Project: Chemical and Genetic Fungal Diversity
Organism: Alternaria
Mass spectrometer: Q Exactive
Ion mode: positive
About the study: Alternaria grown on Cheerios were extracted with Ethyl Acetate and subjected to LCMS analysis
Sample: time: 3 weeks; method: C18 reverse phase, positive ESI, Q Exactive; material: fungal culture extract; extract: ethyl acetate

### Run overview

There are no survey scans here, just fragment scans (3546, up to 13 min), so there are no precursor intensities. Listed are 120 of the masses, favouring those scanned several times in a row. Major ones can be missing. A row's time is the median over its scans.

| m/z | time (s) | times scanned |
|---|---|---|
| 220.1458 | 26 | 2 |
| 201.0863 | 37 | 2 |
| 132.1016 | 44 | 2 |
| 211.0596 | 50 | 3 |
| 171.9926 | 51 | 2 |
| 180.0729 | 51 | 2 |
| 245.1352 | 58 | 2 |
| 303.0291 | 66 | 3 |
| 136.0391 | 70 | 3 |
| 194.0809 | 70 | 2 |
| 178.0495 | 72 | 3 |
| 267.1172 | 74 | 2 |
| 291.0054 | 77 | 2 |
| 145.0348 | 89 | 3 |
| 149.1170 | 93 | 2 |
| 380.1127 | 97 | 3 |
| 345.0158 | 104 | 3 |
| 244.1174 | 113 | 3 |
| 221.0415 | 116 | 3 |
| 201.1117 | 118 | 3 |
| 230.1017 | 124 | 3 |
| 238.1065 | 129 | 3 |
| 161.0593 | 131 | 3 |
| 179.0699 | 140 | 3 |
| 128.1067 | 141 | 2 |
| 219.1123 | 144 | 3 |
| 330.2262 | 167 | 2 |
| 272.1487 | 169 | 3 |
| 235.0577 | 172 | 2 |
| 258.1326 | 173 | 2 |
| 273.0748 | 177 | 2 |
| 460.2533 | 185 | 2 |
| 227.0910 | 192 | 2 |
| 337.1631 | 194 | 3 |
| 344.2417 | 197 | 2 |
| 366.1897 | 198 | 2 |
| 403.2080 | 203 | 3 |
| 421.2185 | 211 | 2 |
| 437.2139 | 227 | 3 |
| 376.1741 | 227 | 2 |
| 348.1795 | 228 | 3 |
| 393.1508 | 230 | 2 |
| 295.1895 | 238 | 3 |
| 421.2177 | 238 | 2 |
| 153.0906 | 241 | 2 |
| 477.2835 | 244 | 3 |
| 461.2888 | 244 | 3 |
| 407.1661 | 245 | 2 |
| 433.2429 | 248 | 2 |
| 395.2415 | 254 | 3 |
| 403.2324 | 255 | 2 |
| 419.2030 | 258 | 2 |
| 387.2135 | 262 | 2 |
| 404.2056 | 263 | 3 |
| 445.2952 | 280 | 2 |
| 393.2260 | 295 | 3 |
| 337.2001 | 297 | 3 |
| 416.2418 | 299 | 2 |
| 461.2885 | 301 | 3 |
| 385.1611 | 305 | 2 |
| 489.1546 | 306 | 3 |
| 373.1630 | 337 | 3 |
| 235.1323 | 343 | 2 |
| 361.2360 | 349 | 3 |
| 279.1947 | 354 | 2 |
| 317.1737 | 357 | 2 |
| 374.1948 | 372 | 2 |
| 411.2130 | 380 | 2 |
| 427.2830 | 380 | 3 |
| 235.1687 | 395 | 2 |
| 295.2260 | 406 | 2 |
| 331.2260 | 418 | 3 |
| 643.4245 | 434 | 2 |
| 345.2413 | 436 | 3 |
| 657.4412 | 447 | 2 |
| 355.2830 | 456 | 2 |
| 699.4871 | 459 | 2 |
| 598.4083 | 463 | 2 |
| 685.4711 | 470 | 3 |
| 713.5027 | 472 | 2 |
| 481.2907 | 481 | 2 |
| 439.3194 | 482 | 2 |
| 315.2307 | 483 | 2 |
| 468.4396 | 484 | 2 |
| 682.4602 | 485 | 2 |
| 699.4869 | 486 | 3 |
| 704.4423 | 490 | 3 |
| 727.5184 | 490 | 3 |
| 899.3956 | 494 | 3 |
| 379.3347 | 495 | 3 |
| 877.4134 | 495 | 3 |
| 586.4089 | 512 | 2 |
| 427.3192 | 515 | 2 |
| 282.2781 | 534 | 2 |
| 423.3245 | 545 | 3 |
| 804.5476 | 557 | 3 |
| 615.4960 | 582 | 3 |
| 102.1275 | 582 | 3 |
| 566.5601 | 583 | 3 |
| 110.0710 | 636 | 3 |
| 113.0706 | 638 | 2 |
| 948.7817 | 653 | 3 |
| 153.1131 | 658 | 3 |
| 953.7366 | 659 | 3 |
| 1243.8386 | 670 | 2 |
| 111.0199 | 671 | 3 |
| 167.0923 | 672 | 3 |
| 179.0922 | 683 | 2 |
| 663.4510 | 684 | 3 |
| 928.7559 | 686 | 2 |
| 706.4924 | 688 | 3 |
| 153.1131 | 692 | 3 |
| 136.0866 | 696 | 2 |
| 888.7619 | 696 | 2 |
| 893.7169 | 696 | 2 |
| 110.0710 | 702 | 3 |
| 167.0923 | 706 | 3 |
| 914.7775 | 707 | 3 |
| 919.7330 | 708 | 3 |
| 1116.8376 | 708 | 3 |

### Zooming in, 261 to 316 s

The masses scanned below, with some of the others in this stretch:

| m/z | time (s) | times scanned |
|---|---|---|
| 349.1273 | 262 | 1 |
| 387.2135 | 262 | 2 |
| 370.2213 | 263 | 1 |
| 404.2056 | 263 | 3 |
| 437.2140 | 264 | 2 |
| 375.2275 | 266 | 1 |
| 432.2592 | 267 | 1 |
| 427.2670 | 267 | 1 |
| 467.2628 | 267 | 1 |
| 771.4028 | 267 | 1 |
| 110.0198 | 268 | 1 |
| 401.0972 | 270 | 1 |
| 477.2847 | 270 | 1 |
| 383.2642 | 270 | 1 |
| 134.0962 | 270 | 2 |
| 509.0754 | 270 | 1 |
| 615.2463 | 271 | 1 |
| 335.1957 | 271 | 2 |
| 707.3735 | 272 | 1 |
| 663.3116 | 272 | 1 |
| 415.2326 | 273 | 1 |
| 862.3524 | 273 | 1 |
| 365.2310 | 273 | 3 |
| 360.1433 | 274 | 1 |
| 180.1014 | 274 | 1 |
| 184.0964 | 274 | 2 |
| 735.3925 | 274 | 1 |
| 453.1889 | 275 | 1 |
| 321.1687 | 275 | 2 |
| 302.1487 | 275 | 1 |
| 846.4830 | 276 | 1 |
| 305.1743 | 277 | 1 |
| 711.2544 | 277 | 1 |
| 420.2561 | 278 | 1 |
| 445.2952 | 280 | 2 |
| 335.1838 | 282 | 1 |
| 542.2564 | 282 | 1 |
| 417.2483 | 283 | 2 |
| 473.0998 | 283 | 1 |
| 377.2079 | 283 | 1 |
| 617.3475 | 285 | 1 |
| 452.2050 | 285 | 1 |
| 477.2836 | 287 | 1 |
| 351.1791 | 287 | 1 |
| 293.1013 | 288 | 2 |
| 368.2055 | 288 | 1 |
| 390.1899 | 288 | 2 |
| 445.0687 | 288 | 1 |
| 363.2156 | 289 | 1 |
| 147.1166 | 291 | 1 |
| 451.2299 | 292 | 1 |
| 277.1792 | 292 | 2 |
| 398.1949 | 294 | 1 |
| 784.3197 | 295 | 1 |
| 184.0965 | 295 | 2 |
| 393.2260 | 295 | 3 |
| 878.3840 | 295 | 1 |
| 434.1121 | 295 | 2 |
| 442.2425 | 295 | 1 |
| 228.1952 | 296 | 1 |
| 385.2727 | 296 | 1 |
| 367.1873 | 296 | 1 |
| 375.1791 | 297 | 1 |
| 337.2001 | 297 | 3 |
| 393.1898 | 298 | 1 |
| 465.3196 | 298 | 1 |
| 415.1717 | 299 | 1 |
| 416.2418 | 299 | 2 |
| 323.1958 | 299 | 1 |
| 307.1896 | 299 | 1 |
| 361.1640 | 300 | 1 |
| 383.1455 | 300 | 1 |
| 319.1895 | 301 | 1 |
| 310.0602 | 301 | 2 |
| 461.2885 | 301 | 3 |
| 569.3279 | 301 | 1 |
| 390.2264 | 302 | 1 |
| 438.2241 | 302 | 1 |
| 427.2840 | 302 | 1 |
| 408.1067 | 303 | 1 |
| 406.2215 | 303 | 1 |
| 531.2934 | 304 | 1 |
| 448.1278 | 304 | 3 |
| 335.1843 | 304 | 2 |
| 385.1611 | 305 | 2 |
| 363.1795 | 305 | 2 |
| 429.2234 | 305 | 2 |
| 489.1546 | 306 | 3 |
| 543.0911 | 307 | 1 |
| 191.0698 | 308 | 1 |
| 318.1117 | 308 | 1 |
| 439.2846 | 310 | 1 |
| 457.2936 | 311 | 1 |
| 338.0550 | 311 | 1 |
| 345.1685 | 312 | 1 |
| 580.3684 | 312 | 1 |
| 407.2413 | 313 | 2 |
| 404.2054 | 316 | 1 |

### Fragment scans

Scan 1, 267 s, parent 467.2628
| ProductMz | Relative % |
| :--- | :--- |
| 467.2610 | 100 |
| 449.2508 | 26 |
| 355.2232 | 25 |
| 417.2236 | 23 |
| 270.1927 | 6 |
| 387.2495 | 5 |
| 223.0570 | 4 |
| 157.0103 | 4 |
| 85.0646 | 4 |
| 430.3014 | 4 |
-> C23H40NaO8+; most likely C23H40O8 as [M+Na]+. No structure assigned.
Annotated peaks:
85.0646 C5H9O+
157.0103 C4H6NaO5+
223.0570 C9H12NaO5+
387.2495 C22H36NaO4+
449.2508 C23H38NaO7+
467.2610 precursor

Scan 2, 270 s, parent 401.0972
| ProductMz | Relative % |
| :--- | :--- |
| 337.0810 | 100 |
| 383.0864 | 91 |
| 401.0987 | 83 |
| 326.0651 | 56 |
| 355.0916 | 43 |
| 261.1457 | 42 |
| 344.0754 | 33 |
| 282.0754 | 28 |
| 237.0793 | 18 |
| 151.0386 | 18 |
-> C19H17N2O8+; most likely C19H16N2O8 as [M+H]+. No structure assigned.
Annotated peaks:
151.0386 C8H7O3+
282.0754 C16H12NO4+
326.0651 C17H12NO6+
337.0810 C18H13N2O5+
344.0754 C17H14NO7+
355.0916 C18H15N2O6+
383.0864 C19H15N2O7+
401.0987 precursor

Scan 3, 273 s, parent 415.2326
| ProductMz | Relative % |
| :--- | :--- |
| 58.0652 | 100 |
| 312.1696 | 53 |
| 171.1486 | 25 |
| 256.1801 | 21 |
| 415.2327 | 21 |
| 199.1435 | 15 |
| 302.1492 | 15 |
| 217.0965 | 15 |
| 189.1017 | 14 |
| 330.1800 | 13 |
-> [M+H]+, C22H30N4O4, CC(C)CC1NC(=O)C(C)N(C)C(=O)CNC(=O)C(=Cc2ccccc2)N(C)C1=O, Tentoxin [level 2] Regioisomers cannot be ruled out by MS2.
Annotated peaks:
58.0652 C3H8N+
171.1486 C9H19N2O+
189.1017 C11H13N2O+
199.1435 C10H19N2O2+
217.0965 C12H13N2O2+
256.1801 C16H22N3+
302.1492 C16H20N3O3+
312.1696 C18H22N3O2+
330.1800 C18H24N3O3+
415.2327 precursor

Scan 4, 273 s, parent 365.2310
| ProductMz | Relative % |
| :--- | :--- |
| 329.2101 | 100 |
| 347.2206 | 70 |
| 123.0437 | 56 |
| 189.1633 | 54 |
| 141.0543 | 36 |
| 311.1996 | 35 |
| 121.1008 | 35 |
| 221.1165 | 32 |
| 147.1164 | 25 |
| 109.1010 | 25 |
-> Ion formula C21H33O5+; adduct and structure open.
Annotated peaks:
109.1010 C8H13+
121.1008 C9H13+
123.0437 C7H7O2+
141.0543 C7H9O3+
147.1164 C11H15+
189.1633 C14H21+
221.1165 C13H17O3+
311.1996 C21H27O2+
329.2101 C21H29O3+
347.2206 C21H31O4+

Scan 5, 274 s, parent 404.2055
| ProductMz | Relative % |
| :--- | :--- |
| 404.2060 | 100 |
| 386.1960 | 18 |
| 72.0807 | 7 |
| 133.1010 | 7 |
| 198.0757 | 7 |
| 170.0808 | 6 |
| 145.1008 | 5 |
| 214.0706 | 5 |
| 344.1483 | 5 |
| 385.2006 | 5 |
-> C22H30NO6+; most likely C22H29NO6 as [M+H]+. No structure assigned.
Annotated peaks:
72.0807 C4H10N+
133.1010 C10H13+
145.1008 C11H13+
170.0808 C8H12NO3+
198.0757 C9H12NO4+
214.0706 C9H12NO5+
344.1483 C19H22NO5+
386.1960 C22H28NO5+
404.2060 precursor

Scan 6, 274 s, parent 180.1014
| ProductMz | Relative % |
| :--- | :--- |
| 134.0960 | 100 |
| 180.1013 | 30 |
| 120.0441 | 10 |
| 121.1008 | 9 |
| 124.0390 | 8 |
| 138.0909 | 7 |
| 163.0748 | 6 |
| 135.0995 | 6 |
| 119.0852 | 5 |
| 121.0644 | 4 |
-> Ion formula C10H14NO2+; adduct and structure open. Likely class: Carboxylic acids and derivatives. May be an in-source fragment.
Annotated peaks:
119.0852 C9H11+
120.0441 C7H6NO+
121.0644 C8H9O+
121.1008 C9H13+
124.0390 C6H6NO2+
134.0960 C9H12N+
138.0909 C8H12NO+
163.0748 C10H11O2+
180.1013 precursor

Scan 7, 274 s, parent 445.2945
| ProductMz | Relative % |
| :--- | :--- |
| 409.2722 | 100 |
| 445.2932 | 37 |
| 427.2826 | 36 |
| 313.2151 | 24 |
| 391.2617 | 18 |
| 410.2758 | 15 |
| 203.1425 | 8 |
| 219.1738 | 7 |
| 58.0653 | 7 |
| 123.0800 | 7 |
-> Ion formula C27H41O5+; adduct and structure open.
Annotated peaks:
123.0800 C8H11O+
203.1425 C14H19O+
219.1738 C15H23O+
313.2151 C21H29O2+
391.2617 C27H35O2+
409.2722 C27H37O3+
427.2826 C27H39O4+
445.2932 precursor

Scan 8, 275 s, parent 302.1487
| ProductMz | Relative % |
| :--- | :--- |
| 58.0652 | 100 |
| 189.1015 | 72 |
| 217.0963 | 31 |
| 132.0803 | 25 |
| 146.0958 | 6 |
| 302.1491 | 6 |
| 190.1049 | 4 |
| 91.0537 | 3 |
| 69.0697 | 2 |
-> Best ion formula, uncertain: C16H20N3O3+.
Annotated peaks:
58.0652 C3H8N+
132.0803 C9H10N+
146.0958 C10H12N+
189.1015 C11H13N2O+
217.0963 C12H13N2O2+
302.1491 precursor

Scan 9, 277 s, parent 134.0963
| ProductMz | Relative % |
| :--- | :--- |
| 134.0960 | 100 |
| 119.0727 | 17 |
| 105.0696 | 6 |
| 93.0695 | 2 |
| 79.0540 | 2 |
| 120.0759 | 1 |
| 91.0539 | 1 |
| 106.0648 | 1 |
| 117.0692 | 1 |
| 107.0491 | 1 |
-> Ion formula C9H12N+; adduct and structure open. May be an in-source fragment.
Annotated peaks:
79.0540 C6H7+
91.0539 C7H7+
93.0695 C7H9+
105.0696 C8H9+
106.0648 C7H8N+
117.0692 C9H9+
119.0727 C8H9N+•
134.0960 precursor

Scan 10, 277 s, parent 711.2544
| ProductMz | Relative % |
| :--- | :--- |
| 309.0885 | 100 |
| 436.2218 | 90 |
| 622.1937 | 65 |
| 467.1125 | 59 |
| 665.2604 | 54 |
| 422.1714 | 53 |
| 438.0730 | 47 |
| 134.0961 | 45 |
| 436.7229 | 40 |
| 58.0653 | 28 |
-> Best formula C27H42N4O18 as [M+H]+; not identified further.
Annotated peaks:
58.0653 C3H8N+
134.0961 C9H12N+
309.0885 C5H17N4O11+
422.1714 C25H26O6+•
436.2218 C25H30N3O4+
438.0730 C11H20NO17+
467.1125 C16H23N2O14+

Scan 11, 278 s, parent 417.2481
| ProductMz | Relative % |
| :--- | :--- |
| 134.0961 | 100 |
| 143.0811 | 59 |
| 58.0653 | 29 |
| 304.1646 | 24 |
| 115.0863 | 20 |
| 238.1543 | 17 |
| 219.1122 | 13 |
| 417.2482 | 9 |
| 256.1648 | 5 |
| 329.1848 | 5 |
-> C22H33N4O4+; most likely C22H32N4O4 as [M+H]+. No structure assigned.
Candidates for C22H32N4O4 [M+H]+, with the chance of each:
CC(C)CC1N=C(O)C(C)N(C)C(=O)CN=C(O)C(Cc2ccccc2)N(C)C1=O: 0.14
CC(C)CC1NC(=O)C(Cc2ccccc2)N(C)C(=O)CNC(=O)C(C)N(C)C1=O (in silico): 0.03
other: 0.83
Annotated peaks:
58.0653 C3H8N+
115.0863 C5H11N2O+
134.0961 C9H12N+
143.0811 C6H11N2O2+
219.1122 C12H15N2O2+
238.1543 C12H20N3O2+
256.1648 C12H22N3O3+
304.1646 C16H22N3O3+
329.1848 C19H25N2O3+
417.2482 precursor

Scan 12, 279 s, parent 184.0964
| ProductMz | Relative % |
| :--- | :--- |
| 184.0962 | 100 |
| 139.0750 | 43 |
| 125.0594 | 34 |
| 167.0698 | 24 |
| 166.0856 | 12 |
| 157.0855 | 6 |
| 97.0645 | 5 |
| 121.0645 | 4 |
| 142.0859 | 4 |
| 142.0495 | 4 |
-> C9H14NO3+; most likely C9H13NO3 as [M+H]+. No structure assigned.
Candidates for C9H13NO3 [M+H]+, with the chance of each:
3-Aipta, CC(=O)C1=C(O)C(C(C)C)NC1=O: 0.15
other: 0.85
Annotated peaks:
97.0645 C6H9O+
121.0645 C8H9O+
125.0594 C7H9O2+
139.0750 C8H11O2+
142.0495 C6H8NO3+
142.0859 C7H12NO2+
157.0855 C8H13O3+
166.0856 C9H12NO2+
167.0698 C9H11O3+
184.0962 precursor

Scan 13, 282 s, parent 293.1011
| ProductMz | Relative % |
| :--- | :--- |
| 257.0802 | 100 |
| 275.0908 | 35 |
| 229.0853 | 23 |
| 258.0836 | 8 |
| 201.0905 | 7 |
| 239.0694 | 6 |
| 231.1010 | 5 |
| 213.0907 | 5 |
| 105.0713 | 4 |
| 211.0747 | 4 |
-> Tentative: Altenuene (C15H16O6, [M+H]+), C1(=O)OC2(C)CC(O)C(O)C=C2c2cc(OC)cc(O)c21, or a close isomer.
Annotated peaks:
201.0905 C13H13O2+
211.0747 C14H11O2+
213.0907 C14H13O2+
229.0853 C14H13O3+
231.1010 C14H15O3+
239.0694 C15H11O3+
257.0802 C15H13O4+
275.0908 C15H15O5+

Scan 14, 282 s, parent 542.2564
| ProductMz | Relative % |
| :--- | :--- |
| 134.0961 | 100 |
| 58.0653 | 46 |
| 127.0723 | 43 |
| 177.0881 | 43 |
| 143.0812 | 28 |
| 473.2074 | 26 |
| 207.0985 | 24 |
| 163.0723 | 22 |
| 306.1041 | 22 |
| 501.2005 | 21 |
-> Fragments with one fitting formula: 143.0812 C6H11N2O2+, 134.0961 C9H12N+, 58.0653 C3H8N+.

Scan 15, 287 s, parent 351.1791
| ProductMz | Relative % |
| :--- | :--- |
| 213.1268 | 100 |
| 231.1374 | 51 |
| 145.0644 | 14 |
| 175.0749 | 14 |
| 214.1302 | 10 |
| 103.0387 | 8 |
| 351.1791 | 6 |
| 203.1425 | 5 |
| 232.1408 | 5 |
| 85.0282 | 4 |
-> C19H27O6+; most likely C19H26O6 as [M+H]+. No structure assigned.
Annotated peaks:
103.0387 C4H7O3+
145.0644 C10H9O+
175.0749 C11H11O2+
203.1425 C14H19O+
213.1268 C15H17O+
231.1374 C15H19O2+
351.1791 precursor

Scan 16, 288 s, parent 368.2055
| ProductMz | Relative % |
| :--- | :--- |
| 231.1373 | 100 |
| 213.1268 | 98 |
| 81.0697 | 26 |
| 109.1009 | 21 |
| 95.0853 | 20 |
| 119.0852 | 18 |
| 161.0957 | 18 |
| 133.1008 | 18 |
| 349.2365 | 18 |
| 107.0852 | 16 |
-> Elutes with scan 15, and the two masses fit one molecule, C19H26O6, as [M+H]+ there and [M+NH4]+ here. So this ion is probably C19H30NO6+.
Annotated peaks:
81.0697 C6H9+
95.0853 C7H11+
107.0852 C8H11+
109.1009 C8H13+
119.0852 C9H11+
133.1008 C10H13+
161.0957 C11H13O+
231.1373 C15H19O2+

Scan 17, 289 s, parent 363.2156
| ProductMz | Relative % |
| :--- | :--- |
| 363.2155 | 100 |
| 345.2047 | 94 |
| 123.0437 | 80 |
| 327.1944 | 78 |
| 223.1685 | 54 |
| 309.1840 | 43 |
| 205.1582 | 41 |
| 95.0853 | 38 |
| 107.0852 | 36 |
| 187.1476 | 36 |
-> C21H31O5+; most likely C21H30O5 as [M+H]+. No structure assigned.
Candidates for C21H30O5 [M+H]+, with the chance of each:
Tricycloalternarene K, CC(CCCC(C)C1=CCC2(C)OC3=C(CC12)C(=O)CCC3O)C(=O)O: 0.08
CC(CCCC(C)C1=CCC2(C)OC3=C(CC12)C(=O)C(O)CC3)C(=O)O: 0.04
CC(C=O)=CCCC(C)C1=CCC(C)(O)C1CC1=C(O)CCC(O)C1=O: 0.03
other: 0.85
Annotated peaks:
95.0853 C7H11+
107.0852 C8H11+
123.0437 C7H7O2+
187.1476 C14H19+
205.1582 C14H21O+
223.1685 C14H23O2+
309.1840 C21H25O2+
327.1944 C21H27O3+
345.2047 C21H29O4+
363.2155 precursor

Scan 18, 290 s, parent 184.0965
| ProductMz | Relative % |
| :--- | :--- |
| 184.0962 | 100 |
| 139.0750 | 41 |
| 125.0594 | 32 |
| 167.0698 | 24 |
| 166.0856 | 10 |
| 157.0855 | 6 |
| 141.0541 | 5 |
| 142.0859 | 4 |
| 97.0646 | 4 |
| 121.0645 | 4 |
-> C9H14NO3+; most likely C9H13NO3 as [M+H]+. No structure assigned.
Candidates for C9H13NO3 [M+H]+, with the chance of each:
3-Aipta, CC(=O)C1=C(O)C(C(C)C)NC1=O: 0.15
other: 0.85
Annotated peaks:
97.0646 C6H9O+
121.0645 C8H9O+
125.0594 C7H9O2+
139.0750 C8H11O2+
141.0541 C7H9O3+
142.0859 C7H12NO2+
157.0855 C8H13O3+
166.0856 C9H12NO2+
167.0698 C9H11O3+
184.0962 precursor

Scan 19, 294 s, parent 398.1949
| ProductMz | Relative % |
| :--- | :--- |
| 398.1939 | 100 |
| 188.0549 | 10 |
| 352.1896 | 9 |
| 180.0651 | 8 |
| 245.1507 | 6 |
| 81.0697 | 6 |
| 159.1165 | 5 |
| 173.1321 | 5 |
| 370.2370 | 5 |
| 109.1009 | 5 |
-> Precursor ion composition C23H28NO5+; no structure assigned.
Annotated peaks:
81.0697 C6H9+
109.1009 C8H13+
159.1165 C12H15+
173.1321 C13H17+
180.0651 C9H10NO3+
188.0549 C7H10NO5+
352.1896 C22H26NO3+
398.1939 precursor

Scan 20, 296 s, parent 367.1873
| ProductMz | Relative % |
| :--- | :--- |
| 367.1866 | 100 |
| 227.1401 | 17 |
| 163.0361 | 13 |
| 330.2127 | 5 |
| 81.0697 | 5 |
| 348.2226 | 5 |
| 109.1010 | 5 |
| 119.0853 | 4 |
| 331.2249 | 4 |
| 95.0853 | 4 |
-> C21H28NaO4+; most likely C21H28O4 as [M+Na]+. No structure assigned.
Candidates for C21H28O4 [M+Na]+, with the chance of each:
CC1CC2=C(CC3C(C)(CCC4C(C)(C)C=CC(=O)C43C)O2)C(=O)O1: 0.04
CC1CC(=O)C2=C(O1)OC1(C)CCC3C(C)(C)C=CC(=O)C3(C)C1C2: 0.04
CC(C=O)=CCCC(C)C1=CCC2(C)OC3=C(CC12)C(=O)CCC3O: 0.03
other: 0.89
Annotated peaks:
81.0697 C6H9+
95.0853 C7H11+
109.1010 C8H13+
119.0853 C9H11+
163.0361 C7H8NaO3+
227.1401 C14H20NaO+
367.1866 precursor

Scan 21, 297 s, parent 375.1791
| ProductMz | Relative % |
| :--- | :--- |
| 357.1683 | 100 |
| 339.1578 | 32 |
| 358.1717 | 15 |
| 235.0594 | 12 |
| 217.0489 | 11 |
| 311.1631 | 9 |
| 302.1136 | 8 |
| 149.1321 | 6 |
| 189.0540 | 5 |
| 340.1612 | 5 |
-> Ion formula C21H27O6+; adduct and structure open.
Annotated peaks:
149.1321 C11H17+
189.0540 C11H9O3+
217.0489 C12H9O4+
235.0594 C12H11O5+
311.1631 C20H23O3+
339.1578 C21H23O4+
357.1683 C21H25O5+

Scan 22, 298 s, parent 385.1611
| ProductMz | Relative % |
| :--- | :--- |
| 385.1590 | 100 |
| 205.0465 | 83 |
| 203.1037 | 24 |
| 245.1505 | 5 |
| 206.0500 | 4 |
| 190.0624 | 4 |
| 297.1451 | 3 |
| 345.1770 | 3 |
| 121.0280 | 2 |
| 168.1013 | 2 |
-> C20H26NaO6+; most likely C20H26O6 as [M+Na]+. No structure assigned.
Annotated peaks:
203.1037 C11H16NaO2+
205.0465 C9H10NaO4+
245.1505 C14H22NaO2+
385.1590 precursor

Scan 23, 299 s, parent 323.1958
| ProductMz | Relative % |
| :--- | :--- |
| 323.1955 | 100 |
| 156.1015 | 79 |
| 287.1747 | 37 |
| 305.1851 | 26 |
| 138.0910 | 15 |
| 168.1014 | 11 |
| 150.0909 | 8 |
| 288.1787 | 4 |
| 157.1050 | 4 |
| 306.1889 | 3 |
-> Best ion formula, uncertain: C17H27N2O4+.
Annotated peaks:
138.0910 C8H12NO+
150.0909 C9H12NO+
156.1015 C8H14NO2+
168.1014 C9H14NO2+
287.1747 C17H23N2O2+
305.1851 C17H25N2O3+
323.1955 precursor

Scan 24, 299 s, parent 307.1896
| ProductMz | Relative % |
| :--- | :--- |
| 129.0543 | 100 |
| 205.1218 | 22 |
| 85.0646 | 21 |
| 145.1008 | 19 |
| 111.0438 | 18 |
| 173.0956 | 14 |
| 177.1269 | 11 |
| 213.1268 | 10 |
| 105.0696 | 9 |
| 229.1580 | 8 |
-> Ion formula C18H27O4+; adduct and structure open.
Annotated peaks:
85.0646 C5H9O+
105.0696 C8H9+
111.0438 C6H7O2+
129.0543 C6H9O3+
145.1008 C11H13+
173.0956 C12H13O+
177.1269 C12H17O+
205.1218 C13H17O2+
213.1268 C15H17O+
229.1580 C16H21O+

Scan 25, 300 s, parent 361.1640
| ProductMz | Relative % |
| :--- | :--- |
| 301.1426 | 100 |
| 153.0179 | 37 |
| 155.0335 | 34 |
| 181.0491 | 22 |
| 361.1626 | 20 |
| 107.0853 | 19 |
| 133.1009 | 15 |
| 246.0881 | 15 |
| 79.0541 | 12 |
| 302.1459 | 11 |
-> C20H25O6+; most likely C20H24O6 as [M+H]+. No structure assigned.
Annotated peaks:
79.0541 C6H7+
107.0853 C8H11+
133.1009 C10H13+
153.0179 C7H5O4+
155.0335 C7H7O4+
181.0491 C9H9O4+
246.0881 C14H14O4+•
301.1426 C18H21O4+
361.1626 precursor

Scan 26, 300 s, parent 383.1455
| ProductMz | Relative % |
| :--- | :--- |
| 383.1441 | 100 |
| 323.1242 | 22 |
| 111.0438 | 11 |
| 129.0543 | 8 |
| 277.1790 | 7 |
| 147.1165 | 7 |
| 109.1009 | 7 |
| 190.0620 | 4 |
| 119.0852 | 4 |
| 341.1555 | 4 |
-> Elutes with scan 25, and together they fit one molecule, C20H24O6, as [M+H]+ there and [M+Na]+ here. That would make the ion C20H24NaO6+.
Annotated peaks:
109.1009 C8H13+
111.0438 C6H7O2+
119.0852 C9H11+
129.0543 C6H9O3+
147.1165 C11H15+
190.0620 C11H10O3+•
323.1242 C18H20NaO4+
383.1441 precursor

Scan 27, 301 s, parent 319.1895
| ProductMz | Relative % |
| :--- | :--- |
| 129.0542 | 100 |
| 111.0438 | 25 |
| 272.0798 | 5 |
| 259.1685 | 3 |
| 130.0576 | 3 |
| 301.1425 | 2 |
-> Ion formula C19H27O4+; adduct and structure open.
Annotated peaks:
111.0438 C6H7O2+
129.0542 C6H9O3+

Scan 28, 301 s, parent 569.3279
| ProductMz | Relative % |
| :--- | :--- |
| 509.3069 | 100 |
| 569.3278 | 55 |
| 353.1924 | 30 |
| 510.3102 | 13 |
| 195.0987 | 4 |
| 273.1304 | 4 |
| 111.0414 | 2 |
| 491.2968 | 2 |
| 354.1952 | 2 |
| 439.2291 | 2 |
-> C28H50NaO10+; most likely C28H50O10 as [M+Na]+. No structure assigned. Likely class: Prenol lipids.
Candidates for C28H50O10 [M+Na]+, with the chance of each:
Cosmosporaside H, CC(=O)OC(CC(O)C(C)(O)CCC=C(C)C)C(C)=CCOC(C(O)CO)C(O)C(CO)OCC=C(C)C: 0.18
other: 0.82
Annotated peaks:
195.0987 C9H16NaO3+
353.1924 C17H30NaO6+
509.3069 C26H46NaO8+
569.3278 precursor

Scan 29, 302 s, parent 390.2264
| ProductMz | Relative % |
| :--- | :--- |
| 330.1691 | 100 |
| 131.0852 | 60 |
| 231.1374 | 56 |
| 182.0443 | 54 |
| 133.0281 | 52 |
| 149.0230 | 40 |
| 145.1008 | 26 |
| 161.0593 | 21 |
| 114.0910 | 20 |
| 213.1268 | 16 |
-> Ion formula C22H32NO5+; adduct and structure open.
Annotated peaks:
114.0910 C6H12NO+
131.0852 C10H11+
133.0281 C8H5O2+
145.1008 C11H13+
149.0230 C8H5O3+
161.0593 C10H9O2+
182.0443 C8H8NO4+
213.1268 C15H17O+
231.1374 C15H19O2+
330.1691 C19H24NO4+

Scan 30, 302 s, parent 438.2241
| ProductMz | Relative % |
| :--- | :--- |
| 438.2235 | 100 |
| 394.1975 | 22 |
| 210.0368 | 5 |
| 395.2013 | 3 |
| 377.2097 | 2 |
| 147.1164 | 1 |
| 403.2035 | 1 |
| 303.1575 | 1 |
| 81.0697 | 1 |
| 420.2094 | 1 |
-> C24H33NNaO5+; most likely C24H33NO5 as [M+Na]+. No structure assigned.
Annotated peaks:
81.0697 C6H9+
147.1164 C11H15+
210.0368 C7H9NNaO5+
303.1575 C18H23O4+
394.1975 C22H29NNaO4+
438.2235 precursor

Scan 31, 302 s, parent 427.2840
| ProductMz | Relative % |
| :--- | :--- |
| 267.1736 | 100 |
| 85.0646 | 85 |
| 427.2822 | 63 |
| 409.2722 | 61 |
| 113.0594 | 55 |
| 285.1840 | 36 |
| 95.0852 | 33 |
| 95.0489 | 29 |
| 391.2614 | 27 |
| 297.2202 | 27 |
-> Ion formula C27H39O4+; adduct and structure open.
Annotated peaks:
85.0646 C5H9O+
95.0489 C6H7O+
95.0852 C7H11+
113.0594 C6H9O2+
267.1736 C19H23O+
285.1840 C19H25O2+
297.2202 C21H29O+
391.2614 C27H35O2+
409.2722 C27H37O3+
427.2822 precursor

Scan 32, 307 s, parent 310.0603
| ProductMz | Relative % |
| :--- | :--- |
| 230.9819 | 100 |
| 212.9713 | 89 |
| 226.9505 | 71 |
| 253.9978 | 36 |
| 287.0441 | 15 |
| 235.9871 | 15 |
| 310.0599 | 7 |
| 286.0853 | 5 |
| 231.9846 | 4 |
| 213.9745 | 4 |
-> Reads as inorganic or metal-containing ion.

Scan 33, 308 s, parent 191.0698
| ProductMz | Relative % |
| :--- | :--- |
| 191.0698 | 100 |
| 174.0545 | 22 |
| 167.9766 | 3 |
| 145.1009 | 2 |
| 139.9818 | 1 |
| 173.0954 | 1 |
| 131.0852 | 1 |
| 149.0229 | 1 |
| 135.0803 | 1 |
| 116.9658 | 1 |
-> Ion formula C11H11O3+; adduct and structure open. This scan alone may not settle the call.

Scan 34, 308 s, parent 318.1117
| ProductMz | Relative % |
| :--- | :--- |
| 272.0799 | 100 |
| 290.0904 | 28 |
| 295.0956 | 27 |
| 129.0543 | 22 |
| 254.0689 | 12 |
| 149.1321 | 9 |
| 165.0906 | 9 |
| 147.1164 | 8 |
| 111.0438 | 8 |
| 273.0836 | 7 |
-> Fragments with one fitting formula: 149.1321 C11H17+, 147.1164 C11H15+, 129.0543 C6H9O3+, 111.0438 C6H7O2+.

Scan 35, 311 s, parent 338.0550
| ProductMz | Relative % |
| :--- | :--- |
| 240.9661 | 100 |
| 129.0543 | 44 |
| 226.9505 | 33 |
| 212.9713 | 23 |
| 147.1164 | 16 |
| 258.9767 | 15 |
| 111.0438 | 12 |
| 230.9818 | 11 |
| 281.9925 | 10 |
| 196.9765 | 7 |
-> Reads as inorganic or metal-containing ion. This scan alone may not settle the call.

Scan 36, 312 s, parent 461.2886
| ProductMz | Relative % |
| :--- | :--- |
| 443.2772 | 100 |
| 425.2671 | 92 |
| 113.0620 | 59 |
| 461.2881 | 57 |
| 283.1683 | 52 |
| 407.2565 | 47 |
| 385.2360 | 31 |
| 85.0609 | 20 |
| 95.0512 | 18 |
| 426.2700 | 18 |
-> C27H41O6+; most likely C27H40O6 as [M+H]+. No structure assigned.
Annotated peaks:
283.1683 C19H23O2+
385.2360 C24H33O4+
407.2565 C27H35O3+
425.2671 C27H37O4+
443.2772 C27H39O5+
461.2881 precursor

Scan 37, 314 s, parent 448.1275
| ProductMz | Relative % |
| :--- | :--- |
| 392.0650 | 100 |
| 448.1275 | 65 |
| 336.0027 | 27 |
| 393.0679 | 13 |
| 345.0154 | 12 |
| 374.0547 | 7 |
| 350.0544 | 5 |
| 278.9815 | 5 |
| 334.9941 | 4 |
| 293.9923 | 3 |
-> Reads as metal adduct ion.

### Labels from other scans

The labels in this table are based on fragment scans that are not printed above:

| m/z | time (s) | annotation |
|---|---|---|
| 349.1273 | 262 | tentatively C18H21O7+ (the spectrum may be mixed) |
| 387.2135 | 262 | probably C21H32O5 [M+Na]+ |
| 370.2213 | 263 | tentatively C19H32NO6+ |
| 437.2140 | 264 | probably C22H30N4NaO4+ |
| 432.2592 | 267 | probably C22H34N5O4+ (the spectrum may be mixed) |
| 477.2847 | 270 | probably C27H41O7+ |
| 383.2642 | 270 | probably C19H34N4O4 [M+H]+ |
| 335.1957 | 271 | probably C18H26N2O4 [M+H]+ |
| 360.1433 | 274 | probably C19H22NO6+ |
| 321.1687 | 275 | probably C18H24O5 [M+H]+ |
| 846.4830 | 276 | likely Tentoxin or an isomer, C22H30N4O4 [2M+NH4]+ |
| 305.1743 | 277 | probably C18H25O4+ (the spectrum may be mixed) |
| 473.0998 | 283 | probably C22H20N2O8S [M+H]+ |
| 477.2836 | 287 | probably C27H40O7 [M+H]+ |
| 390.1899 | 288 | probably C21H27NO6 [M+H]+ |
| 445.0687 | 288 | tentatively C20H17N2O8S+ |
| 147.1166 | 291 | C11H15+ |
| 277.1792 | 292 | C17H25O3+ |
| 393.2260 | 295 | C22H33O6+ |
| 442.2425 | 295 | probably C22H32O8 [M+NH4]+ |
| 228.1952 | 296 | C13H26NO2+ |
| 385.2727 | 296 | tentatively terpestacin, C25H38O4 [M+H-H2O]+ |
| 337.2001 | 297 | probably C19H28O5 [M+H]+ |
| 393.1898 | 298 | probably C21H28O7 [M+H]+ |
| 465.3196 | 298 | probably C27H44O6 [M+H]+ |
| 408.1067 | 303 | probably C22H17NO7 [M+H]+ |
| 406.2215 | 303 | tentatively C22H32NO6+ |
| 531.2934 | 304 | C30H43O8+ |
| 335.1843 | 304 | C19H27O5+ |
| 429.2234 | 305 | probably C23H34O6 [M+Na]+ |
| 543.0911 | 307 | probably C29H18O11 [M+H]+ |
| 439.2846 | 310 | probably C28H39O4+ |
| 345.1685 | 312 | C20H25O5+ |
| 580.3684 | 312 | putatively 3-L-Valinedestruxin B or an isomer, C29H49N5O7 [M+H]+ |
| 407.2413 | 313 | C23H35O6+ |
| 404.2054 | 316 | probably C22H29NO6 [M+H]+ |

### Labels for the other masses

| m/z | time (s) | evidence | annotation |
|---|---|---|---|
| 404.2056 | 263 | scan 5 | probably C22H29NO6 [M+H]+ |
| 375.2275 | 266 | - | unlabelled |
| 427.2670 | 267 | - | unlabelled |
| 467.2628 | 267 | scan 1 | probably C23H40O8 [M+Na]+ |
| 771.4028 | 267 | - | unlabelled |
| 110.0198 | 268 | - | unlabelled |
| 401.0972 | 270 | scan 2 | probably C19H16N2O8 [M+H]+ |
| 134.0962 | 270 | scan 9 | C9H12N+ |
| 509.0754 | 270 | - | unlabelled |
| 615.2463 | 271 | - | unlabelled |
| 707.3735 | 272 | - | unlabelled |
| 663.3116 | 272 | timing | probably [2M+Na]+ of the molecule that gives 321.1687 (C18H24O5) |
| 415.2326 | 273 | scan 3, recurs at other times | putatively Tentoxin or an isomer, C22H30N4O4 [M+H]+ (perhaps background, or a peak's tail) |
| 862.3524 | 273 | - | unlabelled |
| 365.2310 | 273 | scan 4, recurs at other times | C21H33O5+ (perhaps background, or a peak's tail) |
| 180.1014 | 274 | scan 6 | C10H14NO2+ |
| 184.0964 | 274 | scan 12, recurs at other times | probably C9H13NO3 [M+H]+ (perhaps background, or a peak's tail) |
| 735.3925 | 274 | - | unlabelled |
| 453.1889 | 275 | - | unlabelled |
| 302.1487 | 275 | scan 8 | tentatively C16H20N3O3+ |
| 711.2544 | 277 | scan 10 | probably C27H42N4O18 [M+H]+ |
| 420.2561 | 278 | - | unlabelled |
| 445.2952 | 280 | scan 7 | C27H41O5+ |
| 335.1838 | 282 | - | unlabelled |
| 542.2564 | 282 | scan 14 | unlabelled |
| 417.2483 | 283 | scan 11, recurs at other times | probably C22H32N4O4 [M+H]+ (perhaps background, or a peak's tail) |
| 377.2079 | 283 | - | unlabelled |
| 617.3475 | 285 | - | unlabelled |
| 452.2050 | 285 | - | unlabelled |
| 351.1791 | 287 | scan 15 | probably C19H26O6 [M+H]+ |
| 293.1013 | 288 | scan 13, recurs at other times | tentatively Altenuene or an isomer, C15H16O6 [M+H]+ (perhaps background, or a peak's tail) |
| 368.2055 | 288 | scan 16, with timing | probably [M+NH4]+ of the molecule that gives 351.1791 (C19H26O6) |
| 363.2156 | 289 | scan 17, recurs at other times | probably C21H30O5 [M+H]+ (perhaps background, or a peak's tail) |
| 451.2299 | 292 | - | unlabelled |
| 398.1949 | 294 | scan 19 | C23H28NO5+ |
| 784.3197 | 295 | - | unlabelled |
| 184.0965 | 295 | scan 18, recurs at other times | probably C9H13NO3 [M+H]+ (perhaps background, or a peak's tail) |
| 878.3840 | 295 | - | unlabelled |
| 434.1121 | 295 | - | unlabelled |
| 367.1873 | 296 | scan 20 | probably C21H28O4 [M+Na]+ |
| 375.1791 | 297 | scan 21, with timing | probably [M+H-H2O]+ of the molecule that gives 393.1898 (C21H28O7) |
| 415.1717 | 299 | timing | probably [M+Na]+ of the molecule that gives 393.1898 (C21H28O7) |
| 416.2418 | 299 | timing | probably [M+H]+ of the molecule that gives 438.2241 (C24H33NO5) |
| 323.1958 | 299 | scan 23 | tentatively C17H27N2O4+ |
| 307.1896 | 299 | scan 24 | C18H27O4+ |
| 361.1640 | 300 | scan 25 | probably C20H24O6 [M+H]+ |
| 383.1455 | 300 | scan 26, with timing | probably [M+Na]+ of the molecule that gives 361.1640 (C20H24O6) |
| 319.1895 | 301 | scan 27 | C19H27O4+ |
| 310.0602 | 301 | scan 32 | probably an inorganic or metal-containing ion |
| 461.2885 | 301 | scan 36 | probably C27H40O6 [M+H]+ |
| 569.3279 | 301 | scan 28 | probably C28H50O10 [M+Na]+ |
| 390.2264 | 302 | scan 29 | C22H32NO5+ |
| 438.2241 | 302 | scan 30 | probably C24H33NO5 [M+Na]+ |
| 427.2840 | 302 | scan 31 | C27H39O4+ |
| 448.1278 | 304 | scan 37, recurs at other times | probably a metal adduct ion (perhaps background, or a peak's tail) |
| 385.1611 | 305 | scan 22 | probably C20H26O6 [M+Na]+ |
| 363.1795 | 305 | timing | probably [M+H]+ of the molecule that gives 385.1611 (C20H26O6) |
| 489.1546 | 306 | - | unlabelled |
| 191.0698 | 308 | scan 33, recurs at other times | probably C11H11O3+ (perhaps background, or a peak's tail) |
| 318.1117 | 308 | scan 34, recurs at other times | unlabelled (perhaps background, or a peak's tail) |
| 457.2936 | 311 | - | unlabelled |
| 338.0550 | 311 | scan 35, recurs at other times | probably an inorganic or metal-containing ion (perhaps background, or a peak's tail) |

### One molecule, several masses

- At 275 s, 2 masses probably come from one molecule, C18H24O5: 321.1687 [M+H]+ and 663.3116 [2M+Na]+.
- At 287 s, 2 masses probably come from one molecule, C19H26O6: 351.1791 [M+H]+ and 368.2055 [M+NH4]+.
- At 298 s, 3 masses probably come from one molecule, C21H28O7: 393.1898 [M+H]+, 415.1717 [M+Na]+ and 375.1791 [M+H-H2O]+.
- At 300 s, 2 masses probably come from one molecule, C20H24O6: 361.1640 [M+H]+ and 383.1455 [M+Na]+.
- At 302 s, 2 masses probably come from one molecule, C24H33NO5: 438.2241 [M+Na]+ and 416.2418 [M+H]+.
- At 305 s, 2 masses probably come from one molecule, C20H26O6: 385.1611 [M+Na]+ and 363.1795 [M+H]+.